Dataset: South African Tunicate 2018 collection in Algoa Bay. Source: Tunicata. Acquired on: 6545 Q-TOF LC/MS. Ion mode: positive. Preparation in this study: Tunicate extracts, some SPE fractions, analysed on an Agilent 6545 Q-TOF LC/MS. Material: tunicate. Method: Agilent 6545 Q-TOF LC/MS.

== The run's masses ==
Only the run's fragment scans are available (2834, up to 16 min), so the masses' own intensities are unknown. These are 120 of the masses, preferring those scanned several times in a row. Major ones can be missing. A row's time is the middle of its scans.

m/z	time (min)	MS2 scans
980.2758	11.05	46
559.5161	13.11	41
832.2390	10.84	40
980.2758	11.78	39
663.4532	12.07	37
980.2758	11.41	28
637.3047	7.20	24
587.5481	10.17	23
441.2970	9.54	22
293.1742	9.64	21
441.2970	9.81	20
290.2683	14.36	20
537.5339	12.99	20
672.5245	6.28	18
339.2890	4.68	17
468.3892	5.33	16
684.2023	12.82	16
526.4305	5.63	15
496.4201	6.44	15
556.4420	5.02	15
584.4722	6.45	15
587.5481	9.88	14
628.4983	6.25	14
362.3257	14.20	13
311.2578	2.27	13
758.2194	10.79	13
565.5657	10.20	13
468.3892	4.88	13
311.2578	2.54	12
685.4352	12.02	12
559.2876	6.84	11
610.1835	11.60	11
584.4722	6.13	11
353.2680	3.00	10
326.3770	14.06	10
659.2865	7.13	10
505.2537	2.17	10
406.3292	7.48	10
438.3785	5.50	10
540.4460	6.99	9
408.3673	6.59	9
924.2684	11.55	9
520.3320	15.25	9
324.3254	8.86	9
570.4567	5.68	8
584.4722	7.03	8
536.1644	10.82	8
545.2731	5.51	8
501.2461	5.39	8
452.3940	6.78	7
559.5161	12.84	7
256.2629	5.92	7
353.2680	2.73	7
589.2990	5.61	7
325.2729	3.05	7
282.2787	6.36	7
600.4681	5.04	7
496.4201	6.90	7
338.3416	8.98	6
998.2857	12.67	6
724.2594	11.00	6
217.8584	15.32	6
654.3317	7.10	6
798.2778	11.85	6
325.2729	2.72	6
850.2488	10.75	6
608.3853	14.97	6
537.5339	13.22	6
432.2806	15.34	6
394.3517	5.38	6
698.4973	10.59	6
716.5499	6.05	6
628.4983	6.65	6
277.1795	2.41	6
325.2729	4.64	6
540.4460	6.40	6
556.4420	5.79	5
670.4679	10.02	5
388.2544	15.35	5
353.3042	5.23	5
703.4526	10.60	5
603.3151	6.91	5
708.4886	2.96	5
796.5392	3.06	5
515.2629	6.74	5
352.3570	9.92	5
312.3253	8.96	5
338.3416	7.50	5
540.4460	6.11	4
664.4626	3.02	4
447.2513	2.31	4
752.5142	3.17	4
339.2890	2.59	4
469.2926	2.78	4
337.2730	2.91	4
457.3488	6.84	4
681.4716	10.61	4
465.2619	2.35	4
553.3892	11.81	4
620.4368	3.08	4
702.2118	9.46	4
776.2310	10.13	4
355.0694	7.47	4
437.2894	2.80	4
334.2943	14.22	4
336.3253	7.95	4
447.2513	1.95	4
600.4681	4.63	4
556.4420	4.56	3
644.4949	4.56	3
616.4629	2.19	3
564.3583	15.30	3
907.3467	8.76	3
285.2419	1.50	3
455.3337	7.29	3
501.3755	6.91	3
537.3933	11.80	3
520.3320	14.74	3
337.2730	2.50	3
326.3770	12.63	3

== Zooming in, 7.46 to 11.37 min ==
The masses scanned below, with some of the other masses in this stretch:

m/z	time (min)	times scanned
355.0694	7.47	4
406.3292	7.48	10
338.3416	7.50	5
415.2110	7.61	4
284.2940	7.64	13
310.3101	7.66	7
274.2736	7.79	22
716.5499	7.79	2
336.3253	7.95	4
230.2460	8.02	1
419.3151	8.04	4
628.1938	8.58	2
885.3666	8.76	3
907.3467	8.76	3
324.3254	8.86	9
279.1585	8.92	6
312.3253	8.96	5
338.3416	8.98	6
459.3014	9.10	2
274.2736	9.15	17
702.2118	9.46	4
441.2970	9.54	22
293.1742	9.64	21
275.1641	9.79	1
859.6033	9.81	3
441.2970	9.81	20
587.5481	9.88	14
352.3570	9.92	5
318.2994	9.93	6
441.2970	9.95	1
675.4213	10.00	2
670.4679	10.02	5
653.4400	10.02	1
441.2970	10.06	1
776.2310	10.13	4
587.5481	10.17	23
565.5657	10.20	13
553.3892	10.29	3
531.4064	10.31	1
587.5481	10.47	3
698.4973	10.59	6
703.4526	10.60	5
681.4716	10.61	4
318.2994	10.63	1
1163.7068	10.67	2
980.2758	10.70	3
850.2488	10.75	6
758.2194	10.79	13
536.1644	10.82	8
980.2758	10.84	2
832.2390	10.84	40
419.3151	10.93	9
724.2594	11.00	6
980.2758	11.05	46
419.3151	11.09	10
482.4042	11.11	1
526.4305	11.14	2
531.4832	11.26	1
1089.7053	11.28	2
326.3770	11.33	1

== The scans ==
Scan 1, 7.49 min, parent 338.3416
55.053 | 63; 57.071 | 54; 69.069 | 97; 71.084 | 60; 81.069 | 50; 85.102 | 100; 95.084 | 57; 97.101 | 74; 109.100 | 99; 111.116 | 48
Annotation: The ion is C22H44NO+.

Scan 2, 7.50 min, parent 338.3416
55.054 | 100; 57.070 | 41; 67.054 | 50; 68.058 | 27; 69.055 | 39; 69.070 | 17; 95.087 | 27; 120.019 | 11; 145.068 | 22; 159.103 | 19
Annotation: The ion is C22H44NO+. Estimated probability 0.91.
Fragment ions:
  55.054 C4H7+
  57.070 C4H9+
  67.054 C5H7+
  69.070 C5H9+

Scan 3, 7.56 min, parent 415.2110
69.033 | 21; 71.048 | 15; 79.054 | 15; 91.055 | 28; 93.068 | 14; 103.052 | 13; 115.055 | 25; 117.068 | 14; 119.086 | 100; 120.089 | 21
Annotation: The ion is C24H31O6+. Estimated probability 0.94.
Possible structures (probability):
  17% Schizandrin, COc1cc2c(c(OC)c1OC)-c1c(cc(OC)c(OC)c1OC)CC(C)(O)C(C)C2 as [M+H-H2O]+
  9% CCc1ccc(C2OC3COC(c4ccc(CC)cc4)OC3C(C(O)CO)O2)cc1 as [M+H]+
  74% none of these
Fragment ions:
  69.033 C4H5O+
  71.048 C4H7O+
  79.054 C6H7+
  91.055 C7H7+
  115.055 C9H7+
  119.086 C9H11+

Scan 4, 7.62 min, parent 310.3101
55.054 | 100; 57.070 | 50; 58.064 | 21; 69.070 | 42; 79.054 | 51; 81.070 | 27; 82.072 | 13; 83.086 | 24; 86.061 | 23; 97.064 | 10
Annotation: The ion is C20H40NO+. Estimated probability 0.98.
Fragment ions:
  55.054 C4H7+
  57.070 C4H9+
  58.064 C3H8N+
  69.070 C5H9+
  79.054 C6H7+
  81.070 C6H9+
  83.086 C6H11+
  86.061 C4H8NO+
  97.064 C6H9O+

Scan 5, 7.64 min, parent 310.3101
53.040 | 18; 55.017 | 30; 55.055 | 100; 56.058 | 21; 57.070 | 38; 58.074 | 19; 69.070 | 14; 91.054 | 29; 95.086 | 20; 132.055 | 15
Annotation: The ion is C20H40NO+. Estimated probability 0.98.
Fragment ions:
  53.040 C4H5+
  55.017 C3H3O+
  55.055 C4H7+
  57.070 C4H9+
  69.070 C5H9+
  91.054 C7H7+
  95.086 C7H11+

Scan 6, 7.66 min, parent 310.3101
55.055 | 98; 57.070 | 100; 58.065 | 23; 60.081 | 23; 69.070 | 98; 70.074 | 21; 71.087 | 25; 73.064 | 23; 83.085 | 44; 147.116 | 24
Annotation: The ion is C20H40NO+. Estimated probability 0.98.
Fragment ions:
  55.055 C4H7+
  57.070 C4H9+
  58.065 C3H8N+
  60.081 C3H10N+
  69.070 C5H9+
  73.064 C4H9O+
  83.085 C6H11+
  147.116 C11H15+

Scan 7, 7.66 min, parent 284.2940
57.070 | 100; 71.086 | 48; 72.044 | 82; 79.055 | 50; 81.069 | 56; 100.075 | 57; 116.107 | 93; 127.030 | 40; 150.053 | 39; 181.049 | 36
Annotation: The ion is C18H38NO+. Estimated probability 0.92.
Fragment ions:
  57.070 C4H9+
  71.086 C5H11+
  72.044 C3H6NO+
  79.055 C6H7+
  100.075 C5H10NO+
  116.107 C6H14NO+

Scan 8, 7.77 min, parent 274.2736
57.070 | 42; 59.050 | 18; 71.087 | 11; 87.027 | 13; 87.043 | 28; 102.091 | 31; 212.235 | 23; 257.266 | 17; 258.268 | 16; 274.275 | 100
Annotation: Tentatively Lauryldiethanolamine, CCCCCCCCCCCCN(CCO)CCO or a related isomer (C16H35NO2, [M+H]+).

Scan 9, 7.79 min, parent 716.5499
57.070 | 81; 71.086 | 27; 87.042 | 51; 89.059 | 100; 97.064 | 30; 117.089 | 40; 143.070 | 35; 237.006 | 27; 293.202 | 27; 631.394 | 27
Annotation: By mass alone: 89.059 C4H9O2+, 71.086 C5H11+, 57.070 C4H9+. Commonly read as 89.059 (polyethylene glycol unit), though other structures fit. No confident formula. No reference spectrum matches.

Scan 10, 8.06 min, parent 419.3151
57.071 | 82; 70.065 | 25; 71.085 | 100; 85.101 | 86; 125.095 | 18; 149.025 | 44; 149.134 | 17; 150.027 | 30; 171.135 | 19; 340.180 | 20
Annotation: By mass alone: 85.101 C6H13+, 71.085 C5H11+, 70.065 C4H8N+. Commonly read as 70.065 (proline immonium), though other structures fit. No confident formula. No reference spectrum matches.

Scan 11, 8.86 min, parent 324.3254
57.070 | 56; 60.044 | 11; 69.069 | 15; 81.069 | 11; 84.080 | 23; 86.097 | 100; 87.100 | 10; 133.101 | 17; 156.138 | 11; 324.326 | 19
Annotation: Tentatively 1-piperidin-1-ylhexadecan-1-one, CCCCCCCCCCCCCCCC(=O)N1CCCCC1 or a related isomer (C21H41NO, [M+H]+). Estimated probability 0.60.
Fragment ions:
  57.070 C4H9+
  60.044 C2H6NO+
  81.069 C6H9+
  84.080 C5H10N+
  86.097 C5H12N+
  133.101 C10H13+
  156.138 C9H18NO+
  324.326 precursor

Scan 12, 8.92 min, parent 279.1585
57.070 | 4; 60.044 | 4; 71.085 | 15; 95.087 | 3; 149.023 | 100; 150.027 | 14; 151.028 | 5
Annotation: C16H23O4+; most likely C16H22O4 as [M+H]+. No structure assigned. This scan alone may not settle the call. Estimated probability 0.89.
Possible structures for C16H22O4 [M+H]+ (probability):
  24% Diisobutyl phthalate, CC(C)COC(=O)c1ccccc1C(=O)OCC(C)C
  3% Dibutyl phthalate, CCCCOC(=O)c1ccccc1C(=O)OCCCC
  73% none of these
Fragment ions:
  57.070 C4H9+
  71.085 C5H11+
  149.023 C8H5O3+

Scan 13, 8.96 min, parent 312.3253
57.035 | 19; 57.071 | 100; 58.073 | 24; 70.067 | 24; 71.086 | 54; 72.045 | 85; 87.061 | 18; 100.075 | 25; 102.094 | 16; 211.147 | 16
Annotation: Ion formula probably C20H42NO+. This scan alone may not settle the call. Estimated probability 0.87.
Fragment ions:
  57.071 C4H9+
  71.086 C5H11+
  72.045 C3H6NO+
  100.075 C5H10NO+

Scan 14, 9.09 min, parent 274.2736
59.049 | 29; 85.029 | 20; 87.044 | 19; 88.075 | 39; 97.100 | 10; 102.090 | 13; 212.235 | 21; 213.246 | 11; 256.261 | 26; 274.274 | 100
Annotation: C16H36NO2+; most likely C16H35NO2 as [M+H]+. No structure assigned. Estimated probability 0.81.
Possible structures (probability):
  44% Lauryldiethanolamine, CCCCCCCCCCCCN(CCO)CCO as [M+H]+
  8% Palmitic acid, CCCCCCCCCCCCCCCC(=O)O as [M+NH4]+
  48% none of these
Fragment ions:
  59.049 C3H7O+
  87.044 C4H7O2+
  88.075 C4H10NO+
  97.100 C7H13+
  102.090 C5H12NO+
  274.274 precursor

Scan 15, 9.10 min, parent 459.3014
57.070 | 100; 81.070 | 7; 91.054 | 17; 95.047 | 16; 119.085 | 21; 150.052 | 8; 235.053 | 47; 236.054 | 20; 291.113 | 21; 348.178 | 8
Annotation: Ion formula probably C28H44O3P+. Estimated probability 0.58.
Possible structures for C28H43O3P [M+H]+ (probability):
  16% bis(2,4-ditert-butylphenyl) hydrogen phosphite, CC(C)(C)c1ccc(OP(O)Oc2ccc(C(C)(C)C)cc2C(C)(C)C)c(C(C)(C)C)c1
  4% bis(4-tert-butylphenyl) 2-ethylhexyl phosphite, CCCCC(CC)COP(Oc1ccc(C(C)(C)C)cc1)Oc1ccc(C(C)(C)C)cc1
  3% bis(3,5-ditert-butylphenyl) hydrogen phosphite, CC(C)(C)c1cc(OP(O)Oc2cc(C(C)(C)C)cc(C(C)(C)C)c2)cc(C(C)(C)C)c1
  77% none of these
Fragment ions:
  57.070 C4H9+
  81.070 C6H9+
  91.054 C7H7+
  119.085 C9H11+
  291.113 C16H20O3P+

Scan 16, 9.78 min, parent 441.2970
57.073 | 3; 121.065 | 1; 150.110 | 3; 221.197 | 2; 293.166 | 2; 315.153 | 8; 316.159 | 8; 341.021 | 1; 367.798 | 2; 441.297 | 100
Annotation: Ion formula probably C26H42NaO4+.

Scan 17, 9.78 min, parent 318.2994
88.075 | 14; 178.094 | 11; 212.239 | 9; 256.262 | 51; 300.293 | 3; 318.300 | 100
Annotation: C18H40NO3+; most likely C18H39NO3 as [M+H]+. No structure assigned. Estimated probability 0.73. Class: Organonitrogen compounds.
Possible structures for C18H39NO3 [M+H]+ (probability):
  7% N,N-bis(3-hydroxypropyl)dodecan-1-amine oxide, CCCCCCCCCCCC[N+]([O-])(CCCO)CCCO
  3% 1-[bis(1-hydroxyethyl)amino]tetradecan-2-ol, CCCCCCCCCCCCC(O)CN(C(C)O)C(C)O
  90% none of these
Fragment ions:
  88.075 C4H10NO+
  256.262 C16H34NO+ (C2H6O2 lost)
  318.300 precursor

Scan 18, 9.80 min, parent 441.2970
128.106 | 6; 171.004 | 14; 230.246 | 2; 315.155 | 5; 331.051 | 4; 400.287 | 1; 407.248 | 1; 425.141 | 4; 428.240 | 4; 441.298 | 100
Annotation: C26H42NaO4+; most likely C26H42O4 as [M+Na]+. No structure assigned.

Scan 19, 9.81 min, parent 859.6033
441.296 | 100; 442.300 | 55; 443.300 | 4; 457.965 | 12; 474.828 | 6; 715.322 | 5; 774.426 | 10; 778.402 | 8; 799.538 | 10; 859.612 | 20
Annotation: Comes out with scan 18, and together they fit one molecule, C26H42O4, as [M+Na]+ there and [2M+Na]+ here. The ion is then C52H84NaO8+.
Fragment ions:
  441.296 C26H42NaO4+
  859.612 precursor

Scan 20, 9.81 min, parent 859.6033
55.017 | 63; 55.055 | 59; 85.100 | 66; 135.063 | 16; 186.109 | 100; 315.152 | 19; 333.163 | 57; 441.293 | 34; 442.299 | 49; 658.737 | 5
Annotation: Elutes with scan 18, and the two masses fit one molecule, C26H42O4, as [M+Na]+ there and [2M+Na]+ here. The ion is then C52H84NaO8+.

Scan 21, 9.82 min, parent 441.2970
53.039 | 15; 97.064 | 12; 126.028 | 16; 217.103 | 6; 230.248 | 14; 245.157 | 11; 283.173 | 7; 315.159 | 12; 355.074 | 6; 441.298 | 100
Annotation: Ion formula probably C26H42NaO4+. This scan alone may not settle the call.

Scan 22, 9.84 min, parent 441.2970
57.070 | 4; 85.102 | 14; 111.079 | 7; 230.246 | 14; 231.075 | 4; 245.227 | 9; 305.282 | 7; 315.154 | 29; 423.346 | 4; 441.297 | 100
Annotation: C26H42NaO4+; most likely C26H42O4 as [M+Na]+. No structure assigned.

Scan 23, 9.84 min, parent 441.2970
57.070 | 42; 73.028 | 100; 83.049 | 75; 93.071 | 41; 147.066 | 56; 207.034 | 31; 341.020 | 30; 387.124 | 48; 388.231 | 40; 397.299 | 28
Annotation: Ion formula probably C26H42NaO4+. This scan alone may not settle the call. Estimated probability 0.81.
Fragment ions:
  57.070 C4H9+
  73.028 C3H5O2+
  83.049 C5H7O+
  147.066 C6H11O4+

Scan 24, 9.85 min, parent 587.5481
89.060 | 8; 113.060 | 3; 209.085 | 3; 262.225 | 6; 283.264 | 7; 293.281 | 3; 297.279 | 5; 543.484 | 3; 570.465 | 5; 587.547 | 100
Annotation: Tentatively N-[2-(hexadecanoylamino)ethyl]octadecanamide, CCCCCCCCCCCCCCCCCC(=O)NCCNC(=O)CCCCCCCCCCCCCCC or a related isomer (C36H72N2O2, [M+Na]+). This ion alone may not settle the call. Estimated probability 0.56.
Fragment ions:
  113.060 C6H9O2+
  283.264 C18H35O2+
  293.281 C18H38NaO+
  297.279 C19H37O2+
  543.484 C33H64N2NaO2+ (C3H8 lost)
  587.547 precursor

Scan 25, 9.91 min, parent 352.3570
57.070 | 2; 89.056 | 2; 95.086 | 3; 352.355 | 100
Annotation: Ion formula probably C23H46NO+. This scan alone may not settle the call. Estimated probability 0.82.
Fragment ions:
  57.070 C4H9+
  95.086 C7H11+
  352.355 precursor

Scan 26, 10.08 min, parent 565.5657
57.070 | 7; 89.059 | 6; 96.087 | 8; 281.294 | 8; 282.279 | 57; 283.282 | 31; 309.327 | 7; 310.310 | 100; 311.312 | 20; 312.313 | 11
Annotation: Tentatively N-[2-(hexadecanoylamino)ethyl]octadecanamide, CCCCCCCCCCCCCCCCCC(=O)NCCNC(=O)CCCCCCCCCCCCCCC or a related isomer (C36H72N2O2, [M+H]+). Estimated probability 0.70.
Fragment ions:
  57.070 C4H9+
  281.294 C18H37N2+
  282.279 C18H36NO+
  309.327 C20H41N2+
  310.310 C20H40NO+

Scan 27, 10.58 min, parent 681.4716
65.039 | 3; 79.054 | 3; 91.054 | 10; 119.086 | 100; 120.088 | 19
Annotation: Ion formula probably C42H65O7+. This ion alone may not settle the call. Estimated probability 0.59.
Fragment ions:
  91.054 C7H7+
  119.086 C9H11+

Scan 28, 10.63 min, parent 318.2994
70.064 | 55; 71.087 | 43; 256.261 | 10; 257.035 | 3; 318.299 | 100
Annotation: Ion formula probably C18H40NO3+. Estimated probability 0.89. Class: Fatty Acyls.

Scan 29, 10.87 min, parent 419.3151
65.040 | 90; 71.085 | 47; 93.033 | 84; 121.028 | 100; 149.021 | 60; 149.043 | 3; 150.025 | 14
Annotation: C26H43O4+; most likely C26H42O4 as [M+H]+. No structure assigned. Estimated probability 1.00. Class: Benzene and substituted derivatives.
Possible structures for C26H42O4 [M+H]+ (probability):
  11% CC(C)CCCCCCCOC(=O)c1ccccc1C(=O)OCCCCCC(C)C
  10% Bis(3,5,5-trimethylhexyl) phthalate, CC(CCOC(=O)c1ccccc1C(=O)OCCC(C)CC(C)(C)C)CC(C)(C)C
  6% Octyl decyl phthalate, CCCCCCCCCCOC(=O)c1ccccc1C(=O)OCCCCCCCC
  6% bis(2,4-dimethylheptyl) benzene-1,2-dicarboxylate, CCCC(C)CC(C)COC(=O)c1ccccc1C(=O)OCC(C)CC(C)CCC
  67% none of these
Fragment ions:
  71.085 C5H11+
  93.033 C6H5O+
  121.028 C7H5O2+

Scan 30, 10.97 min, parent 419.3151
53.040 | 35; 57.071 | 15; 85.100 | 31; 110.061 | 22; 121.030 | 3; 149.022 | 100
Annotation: C26H43O4+; most likely C26H42O4 as [M+H]+. No structure assigned. Estimated probability 0.95.
Possible structures for C26H42O4 [M+H]+ (probability):
  15% Diisononyl phthalate, CC(C)CCCCCCOC(=O)c1ccccc1C(=O)OCCCCCCC(C)C
  3% Octyl decyl phthalate, CCCCCCCCCCOC(=O)c1ccccc1C(=O)OCCCCCCCC
  82% none of these
Fragment ions:
  85.100 C6H13+
  149.022 C8H5O3+

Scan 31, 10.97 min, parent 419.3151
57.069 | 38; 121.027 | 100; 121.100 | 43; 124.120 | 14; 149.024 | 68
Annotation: C26H43O4+; most likely C26H42O4 as [M+H]+. No structure assigned. Estimated probability 0.93. Class: Benzene and substituted derivatives.
Possible structures for C26H42O4 [M+H]+ (probability):
  25% Diisononyl phthalate, CC(C)CCCCCCOC(=O)c1ccccc1C(=O)OCCCCCCC(C)C
  9% Bis(3,5,5-trimethylhexyl) phthalate, CC(CCOC(=O)c1ccccc1C(=O)OCCC(C)CC(C)(C)C)CC(C)(C)C
  9% CC(C)CCCCCCCCOC(=O)c1ccccc1C(=O)OCCCCC(C)C
  7% CC(C)CCCCCCCOC(=O)c1ccccc1C(=O)OCCCCCC(C)C
  5% Octyl decyl phthalate, CCCCCCCCCCOC(=O)c1ccccc1C(=O)OCCCCCCCC
  45% none of these
Fragment ions:
  57.069 C4H9+
  121.027 C7H5O2+
  149.024 C8H5O3+

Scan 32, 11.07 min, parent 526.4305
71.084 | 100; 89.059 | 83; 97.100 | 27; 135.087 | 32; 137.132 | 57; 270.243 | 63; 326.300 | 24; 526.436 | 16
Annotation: The ion is C27H60NO8+. Estimated probability 0.95. Class: Organooxygen compounds. This scan alone may not settle the call.
Fragment ions:
  137.132 C10H17+
  270.243 C16H32NO2+
  526.436 precursor

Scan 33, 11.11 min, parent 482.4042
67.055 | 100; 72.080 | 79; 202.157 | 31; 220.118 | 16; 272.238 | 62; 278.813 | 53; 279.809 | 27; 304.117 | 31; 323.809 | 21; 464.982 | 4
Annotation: The ion is C25H56NO7+. This scan alone may not settle the call. Estimated probability 0.93.
Fragment ions:
  67.055 C5H7+
  220.118 C9H18NO5+

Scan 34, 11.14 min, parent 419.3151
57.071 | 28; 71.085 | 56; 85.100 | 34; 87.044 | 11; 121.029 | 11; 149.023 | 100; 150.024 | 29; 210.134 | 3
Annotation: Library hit: Diisononyl phthalate; C26H42O4; [M+H]+; CC(C)CCCCCCOC(=O)c1ccccc1C(=O)OCCCCCCC(C)C. Regioisomers cannot be ruled out by MS2.
Fragment ions:
  57.071 C4H9+
  71.085 C5H11+
  85.100 C6H13+
  121.029 C7H5O2+
  149.023 C8H5O3+

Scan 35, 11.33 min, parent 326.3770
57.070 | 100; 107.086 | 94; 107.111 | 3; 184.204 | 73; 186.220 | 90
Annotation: The ion is C22H48N+.

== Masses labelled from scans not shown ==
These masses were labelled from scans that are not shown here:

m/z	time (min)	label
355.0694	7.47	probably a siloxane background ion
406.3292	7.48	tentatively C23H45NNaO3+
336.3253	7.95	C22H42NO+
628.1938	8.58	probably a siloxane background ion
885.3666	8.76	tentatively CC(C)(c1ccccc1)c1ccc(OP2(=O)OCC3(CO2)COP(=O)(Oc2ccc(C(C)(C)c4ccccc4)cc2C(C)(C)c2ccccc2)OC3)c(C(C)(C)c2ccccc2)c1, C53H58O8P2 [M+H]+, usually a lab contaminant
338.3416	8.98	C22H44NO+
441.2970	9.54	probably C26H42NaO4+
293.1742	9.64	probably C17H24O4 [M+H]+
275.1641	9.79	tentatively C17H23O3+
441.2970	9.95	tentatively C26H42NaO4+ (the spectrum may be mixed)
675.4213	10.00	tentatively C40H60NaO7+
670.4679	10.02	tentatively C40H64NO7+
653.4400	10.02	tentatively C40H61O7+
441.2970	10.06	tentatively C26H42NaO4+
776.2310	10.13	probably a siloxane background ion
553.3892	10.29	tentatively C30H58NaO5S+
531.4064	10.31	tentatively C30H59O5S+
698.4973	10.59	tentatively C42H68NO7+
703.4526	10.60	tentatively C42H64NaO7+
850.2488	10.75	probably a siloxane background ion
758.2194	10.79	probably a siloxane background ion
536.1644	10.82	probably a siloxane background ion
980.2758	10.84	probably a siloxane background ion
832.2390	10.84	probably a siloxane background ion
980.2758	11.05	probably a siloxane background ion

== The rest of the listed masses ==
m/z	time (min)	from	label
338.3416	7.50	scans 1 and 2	probably C22H44NO+
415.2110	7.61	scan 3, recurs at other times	C24H31O6+ (perhaps background, or a peak's tail)
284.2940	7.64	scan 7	C18H38NO+
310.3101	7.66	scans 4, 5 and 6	C20H40NO+
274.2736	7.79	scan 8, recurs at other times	tentatively Lauryldiethanolamine or an isomer, C16H35NO2 [M+H]+, usually a lab contaminant (perhaps background, or a peak's tail)
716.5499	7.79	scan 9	not assigned
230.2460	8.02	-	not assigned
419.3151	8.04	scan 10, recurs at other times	not assigned (perhaps background, or a peak's tail)
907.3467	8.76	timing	probably [M+Na]+ of the molecule that gives 885.3666 (C53H58O8P2), usually a lab contaminant
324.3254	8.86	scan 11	tentatively 1-piperidin-1-ylhexadecan-1-one or an isomer, C21H41NO [M+H]+
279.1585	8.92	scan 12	probably C16H22O4 [M+H]+
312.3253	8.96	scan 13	tentatively C20H42NO+
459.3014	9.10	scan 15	tentatively C28H44O3P+
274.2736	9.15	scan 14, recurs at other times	probably C16H35NO2 [M+H]+ (perhaps background, or a peak's tail)
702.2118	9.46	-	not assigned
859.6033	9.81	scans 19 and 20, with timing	probably [2M+Na]+ of the molecule that gives 441.2970 (C26H42O4)
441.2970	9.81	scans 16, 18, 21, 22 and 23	probably C26H42O4 [M+Na]+
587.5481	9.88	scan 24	tentatively N-[2-(hexadecanoylamino)ethyl]octadecanamide or an isomer, C36H72N2O2 [M+Na]+, usually a lab contaminant
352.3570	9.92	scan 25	tentatively C23H46NO+
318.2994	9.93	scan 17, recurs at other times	probably C18H39NO3 [M+H]+ (perhaps background, or a peak's tail)
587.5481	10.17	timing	probably [M+Na]+ of the molecule that gives 565.5657 (tentatively N-[2-(hexadecanoylamino)ethyl]octadecanamide or an isomer), usually a lab contaminant
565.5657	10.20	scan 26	tentatively N-[2-(hexadecanoylamino)ethyl]octadecanamide or an isomer, C36H72N2O2 [M+H]+, usually a lab contaminant
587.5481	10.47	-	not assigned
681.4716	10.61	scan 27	tentatively C42H65O7+
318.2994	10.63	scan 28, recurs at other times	tentatively C18H40NO3+ (perhaps background, or a peak's tail)
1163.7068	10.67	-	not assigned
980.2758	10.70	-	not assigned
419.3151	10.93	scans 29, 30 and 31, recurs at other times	probably C26H42O4 [M+H]+ (perhaps background, or a peak's tail)
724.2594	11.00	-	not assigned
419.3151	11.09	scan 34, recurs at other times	putatively Diisononyl phthalate or an isomer, C26H42O4 [M+H]+, usually a lab contaminant (perhaps background, or a peak's tail)
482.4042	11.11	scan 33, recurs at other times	probably C25H56NO7+ (perhaps background, or a peak's tail)
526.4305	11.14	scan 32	probably C27H60NO8+
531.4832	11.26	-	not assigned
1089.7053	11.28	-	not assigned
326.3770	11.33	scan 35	probably C22H48N+

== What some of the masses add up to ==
- At 8.76 min, 2 masses probably come from one molecule, tentatively CC(C)(c1ccccc1)c1ccc(OP2(=O)OCC3(CO2)COP(=O)(Oc2ccc(C(C)(C)c4ccccc4)cc2C(C)(C)c2ccccc2)OC3)c(C(C)(C)c2ccccc2)c1 (C53H58O8P2), usually a lab contaminant: 885.3666 [M+H]+ and 907.3467 [M+Na]+.
- At 9.81 min, 2 masses probably come from one molecule, C26H42O4: 441.2970 [M+Na]+ and 859.6033 [2M+Na]+.
- At 10.20 min, 2 masses probably come from one molecule, tentatively N-[2-(hexadecanoylamino)ethyl]octadecanamide or an isomer (C36H72N2O2), usually a lab contaminant: 565.5657 [M+H]+ and 587.5481 [M+Na]+.